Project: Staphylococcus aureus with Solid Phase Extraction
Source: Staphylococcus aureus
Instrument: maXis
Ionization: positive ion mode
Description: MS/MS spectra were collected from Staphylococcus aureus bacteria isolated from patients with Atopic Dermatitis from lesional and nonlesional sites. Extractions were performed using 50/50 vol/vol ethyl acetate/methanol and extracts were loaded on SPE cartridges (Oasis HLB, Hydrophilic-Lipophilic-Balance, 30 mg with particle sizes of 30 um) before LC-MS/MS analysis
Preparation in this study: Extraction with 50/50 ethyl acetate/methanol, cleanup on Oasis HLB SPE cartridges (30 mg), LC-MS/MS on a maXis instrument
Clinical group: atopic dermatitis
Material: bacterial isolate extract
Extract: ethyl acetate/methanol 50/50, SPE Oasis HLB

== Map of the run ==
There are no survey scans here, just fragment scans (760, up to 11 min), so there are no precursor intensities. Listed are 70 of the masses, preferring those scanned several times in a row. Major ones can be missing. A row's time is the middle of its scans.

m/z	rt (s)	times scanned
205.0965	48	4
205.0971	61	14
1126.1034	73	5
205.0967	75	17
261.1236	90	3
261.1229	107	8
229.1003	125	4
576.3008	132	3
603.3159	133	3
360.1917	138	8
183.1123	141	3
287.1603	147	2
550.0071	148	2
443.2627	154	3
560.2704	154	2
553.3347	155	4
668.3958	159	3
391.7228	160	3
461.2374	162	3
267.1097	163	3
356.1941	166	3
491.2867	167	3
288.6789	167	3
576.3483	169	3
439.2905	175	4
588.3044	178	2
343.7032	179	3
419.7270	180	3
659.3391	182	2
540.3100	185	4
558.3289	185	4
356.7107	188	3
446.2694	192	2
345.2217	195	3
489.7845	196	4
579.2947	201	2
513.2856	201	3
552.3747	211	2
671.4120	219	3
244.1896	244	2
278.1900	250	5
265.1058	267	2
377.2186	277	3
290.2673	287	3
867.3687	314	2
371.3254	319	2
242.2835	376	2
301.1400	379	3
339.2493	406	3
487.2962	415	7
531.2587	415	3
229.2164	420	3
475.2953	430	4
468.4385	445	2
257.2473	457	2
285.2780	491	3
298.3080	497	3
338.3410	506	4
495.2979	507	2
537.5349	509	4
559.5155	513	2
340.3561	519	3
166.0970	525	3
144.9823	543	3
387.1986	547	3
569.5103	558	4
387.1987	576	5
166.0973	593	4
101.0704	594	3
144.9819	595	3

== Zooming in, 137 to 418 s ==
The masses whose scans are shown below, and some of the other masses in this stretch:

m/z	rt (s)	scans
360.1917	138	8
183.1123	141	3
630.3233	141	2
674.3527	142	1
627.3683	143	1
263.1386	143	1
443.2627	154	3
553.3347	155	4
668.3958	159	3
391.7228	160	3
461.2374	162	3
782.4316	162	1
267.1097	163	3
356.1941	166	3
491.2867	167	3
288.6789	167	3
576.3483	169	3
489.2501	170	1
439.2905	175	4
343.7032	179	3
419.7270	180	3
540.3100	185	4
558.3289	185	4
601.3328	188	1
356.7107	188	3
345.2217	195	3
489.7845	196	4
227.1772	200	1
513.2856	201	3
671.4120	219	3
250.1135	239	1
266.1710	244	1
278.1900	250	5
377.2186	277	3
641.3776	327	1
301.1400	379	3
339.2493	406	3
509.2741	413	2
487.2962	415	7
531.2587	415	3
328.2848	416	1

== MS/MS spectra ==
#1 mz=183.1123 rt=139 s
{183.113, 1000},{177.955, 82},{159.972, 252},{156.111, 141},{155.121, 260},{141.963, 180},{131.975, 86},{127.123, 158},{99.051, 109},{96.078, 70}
Ion formula C9H15N2O2+; adduct and structure open. A better scan would help confirm this.

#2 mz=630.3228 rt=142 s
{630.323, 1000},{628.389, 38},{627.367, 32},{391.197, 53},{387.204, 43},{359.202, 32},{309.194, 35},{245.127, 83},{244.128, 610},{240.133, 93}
Ion C30H44N7O8+, likely [M+H]+ of C30H43N7O8; structure open. (p = 0.86). Class: Polypeptides. A better scan would help confirm this.
Structure candidates for C30H43N7O8 [M+H]+, most likely first: NCCCCC(NC(=O)C1CCC(=O)N1)C(=O)NC(Cc1ccccc1)C(=O)N1CCCC1C(=O)NC(CCC(N)=O)C(=O)O (in silico) 0.17; something else 0.83
Peak assignments: 240.133 C11H18N3O3+; 245.127 C14H17N2O2+; 630.323 C30H44N7O8+ (precursor)

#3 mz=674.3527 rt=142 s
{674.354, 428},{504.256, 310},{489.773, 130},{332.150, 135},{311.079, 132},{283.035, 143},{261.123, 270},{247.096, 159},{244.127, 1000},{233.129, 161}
Ion C32H48N7O9+, likely [M+H]+ of C32H47N7O9; structure open. A better scan would help confirm this. (p = 0.77).
Structure candidates for C32H47N7O9 [M+H]+, most likely first: CC(N)C(=O)NC(C(=O)N1CCCC1C(=O)NC(Cc1ccc(O)cc1)C(=O)N1CCCC1C(=O)NC(CCC(N)=O)C(=O)O)C(C)C 0.25; something else 0.75
Peak assignments: 261.123 C14H17N2O3+; 674.354 C32H48N7O9+ (precursor)

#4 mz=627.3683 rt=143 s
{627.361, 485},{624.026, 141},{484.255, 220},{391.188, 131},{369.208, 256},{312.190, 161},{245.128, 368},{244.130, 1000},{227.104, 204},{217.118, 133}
[M+H]+ of C29H50N6O9; a weak lead is CCC(C)C(NC(=O)C1CCCN1C(=O)C(N)C(C)C)C(=O)NC(C(=O)N1CCCC1C(=O)NC(C(=O)O)C(C)O)C(C)O or something close to it. A better scan would help confirm this. (p = 0.50).
Structure candidates for C29H50N6O9 [M+H]+, most likely first: CCC(C)C(NC(=O)C1CCCN1C(=O)C(N)C(C)C)C(=O)NC(C(=O)N1CCCC1C(=O)NC(C(=O)O)C(C)O)C(C)O 0.14; something else 0.86
Peak assignments: 245.128 C14H17N2O2+; 312.190 C15H26N3O4+; 484.255 C24H38NO9+

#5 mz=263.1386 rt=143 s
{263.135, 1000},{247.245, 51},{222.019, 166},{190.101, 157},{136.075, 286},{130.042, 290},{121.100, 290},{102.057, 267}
Best ion formula, uncertain: C14H19N2O3+. Possibly formed in the source. (p = 0.66).
Peak assignments: 121.100 C9H13+; 136.075 C8H10NO+; 263.135 C14H19N2O3+ (precursor)

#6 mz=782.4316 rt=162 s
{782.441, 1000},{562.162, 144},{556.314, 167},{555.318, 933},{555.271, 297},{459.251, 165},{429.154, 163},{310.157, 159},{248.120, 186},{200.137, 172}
Best ion formula, uncertain: C35H60N9O11+. A better scan would help confirm this. (p = 0.71).
Structure candidates for C35H59N9O11 [M+H]+, most likely first: CCC(C)C(NC(=O)C(N)CC(N)=O)C(=O)N1CCCC1C(=O)N1CCCC1C(=O)NC(CC(C)C)C(=O)NC(C(=O)NC(CCC(N)=O)C(=O)O)C(C)O 0.16; something else 0.84

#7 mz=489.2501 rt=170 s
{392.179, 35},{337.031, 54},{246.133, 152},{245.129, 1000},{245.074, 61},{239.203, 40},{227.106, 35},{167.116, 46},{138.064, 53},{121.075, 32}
Ion formula C28H33N4O4+; adduct and structure open. A better scan would help confirm this. (p = 0.97).
Peak assignments: 138.064 C6H8N3O+; 167.116 C9H15N2O+

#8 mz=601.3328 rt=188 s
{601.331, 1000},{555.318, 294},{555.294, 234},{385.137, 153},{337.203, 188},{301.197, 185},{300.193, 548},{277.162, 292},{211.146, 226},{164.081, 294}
Mass differences fit C2H6O to 555.294.

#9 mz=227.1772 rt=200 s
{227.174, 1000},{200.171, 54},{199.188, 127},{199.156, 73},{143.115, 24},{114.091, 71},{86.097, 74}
Ion formula C12H23N2O2+; adduct and structure open. (p = 0.94). Class: Carboxylic acids and derivatives. A better scan would help confirm this.
Peak assignments: 86.097 C5H12N+; 114.091 C6H12NO+; 227.174 C12H23N2O2+ (precursor)

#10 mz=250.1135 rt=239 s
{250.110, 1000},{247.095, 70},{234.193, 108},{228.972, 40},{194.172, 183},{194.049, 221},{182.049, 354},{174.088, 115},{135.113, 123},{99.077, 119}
Ion C11H16N5S+, likely [M+H]+ of C11H15N5S; structure open. A better scan would help confirm this. (p = 0.75).
Structure candidates for C11H15N5S [M+H]+, most likely first: N-(3-methylbut-2-enyl)-2-methylsulfanyl-7H-purin-6-amine, CSc1nc(NCC=C(C)C)c2[nH]cnc2n1 0.43; something else 0.57
Peak assignments: 182.049 C6H8N5S+ (loss of C5H8); 194.049 C7H8N5S+ (loss of C4H8); 250.110 C11H16N5S+ (precursor)

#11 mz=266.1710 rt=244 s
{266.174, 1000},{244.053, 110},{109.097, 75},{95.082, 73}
Ion C13H25NNaO3+, likely [M+Na]+ of C13H25NO3; structure open. Another ion of the same compound would help confirm this. (p = 0.76)

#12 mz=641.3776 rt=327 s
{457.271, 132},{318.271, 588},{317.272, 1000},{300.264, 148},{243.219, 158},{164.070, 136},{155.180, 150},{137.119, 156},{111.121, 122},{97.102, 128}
Best ion formula, uncertain: C30H57O14+. A better scan would help confirm this.

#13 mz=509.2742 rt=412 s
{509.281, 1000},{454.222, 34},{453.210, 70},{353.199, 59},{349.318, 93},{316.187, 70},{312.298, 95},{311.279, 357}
Best ion formula, uncertain: C29H43NaO4P+. Another ion of the same compound would help confirm this.

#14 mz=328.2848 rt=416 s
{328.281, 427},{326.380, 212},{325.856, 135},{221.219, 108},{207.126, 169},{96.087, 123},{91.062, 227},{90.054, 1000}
[M+H]+ of C19H37NO3; a weak lead is Ala-C16:0, CCCCCCCCCCCCCCCC(=O)NC(C)C(=O)O or something close to it. (p = 0.63).
Structure candidates for C19H37NO3 [M+H]+, most likely first: Ala-C16:0, CCCCCCCCCCCCCCCC(=O)NC(C)C(=O)O 0.49; something else 0.51
Peak assignments: 90.054 C3H8NO2+; 328.281 C19H38NO3+ (precursor)

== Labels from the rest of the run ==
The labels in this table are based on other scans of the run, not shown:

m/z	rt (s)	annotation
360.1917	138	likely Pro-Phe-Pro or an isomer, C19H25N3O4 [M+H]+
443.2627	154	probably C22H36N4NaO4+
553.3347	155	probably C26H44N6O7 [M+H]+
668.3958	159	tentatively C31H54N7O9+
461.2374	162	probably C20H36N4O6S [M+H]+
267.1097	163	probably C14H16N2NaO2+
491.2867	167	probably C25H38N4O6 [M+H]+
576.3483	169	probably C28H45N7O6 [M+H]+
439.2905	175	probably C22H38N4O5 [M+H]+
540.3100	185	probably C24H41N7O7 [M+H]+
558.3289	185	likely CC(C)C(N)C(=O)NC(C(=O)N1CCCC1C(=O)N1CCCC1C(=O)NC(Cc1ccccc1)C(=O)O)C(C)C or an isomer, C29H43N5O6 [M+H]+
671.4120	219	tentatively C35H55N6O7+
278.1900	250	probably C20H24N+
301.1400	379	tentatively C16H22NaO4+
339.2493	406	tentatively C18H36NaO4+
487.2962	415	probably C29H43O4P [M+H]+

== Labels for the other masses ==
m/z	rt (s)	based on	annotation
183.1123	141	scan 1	probably C9H15N2O2+
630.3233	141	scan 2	probably C30H43N7O8 [M+H]+
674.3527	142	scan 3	probably C32H47N7O9 [M+H]+
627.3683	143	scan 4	tentatively CCC(C)C(NC(=O)C1CCCN1C(=O)C(N)C(C)C)C(=O)NC(C(=O)N1CCCC1C(=O)NC(C(=O)O)C(C)O)C(C)O or an isomer, C29H50N6O9 [M+H]+
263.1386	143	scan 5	tentatively C14H19N2O3+
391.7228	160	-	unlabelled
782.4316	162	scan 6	tentatively C35H60N9O11+
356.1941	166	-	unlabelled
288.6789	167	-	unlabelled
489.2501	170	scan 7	probably C28H33N4O4+
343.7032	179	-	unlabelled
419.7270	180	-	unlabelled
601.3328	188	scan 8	unlabelled
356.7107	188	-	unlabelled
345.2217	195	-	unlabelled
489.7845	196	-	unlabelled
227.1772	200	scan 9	probably C12H23N2O2+
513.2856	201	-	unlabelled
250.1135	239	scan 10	probably C11H15N5S [M+H]+
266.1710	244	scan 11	probably C13H25NO3 [M+Na]+
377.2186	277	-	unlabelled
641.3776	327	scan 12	tentatively C30H57O14+
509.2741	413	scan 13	tentatively C29H43NaO4P+
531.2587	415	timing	probably [M+2Na-H]+ of the molecule that gives 487.2962 (C29H43O4P)
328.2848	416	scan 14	tentatively Ala-C16:0 or an isomer, C19H37NO3 [M+H]+

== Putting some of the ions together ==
- At 415 s, 2 masses probably come from one molecule, C29H43O4P: 487.2962 [M+H]+ and 531.2587 [M+2Na-H]+.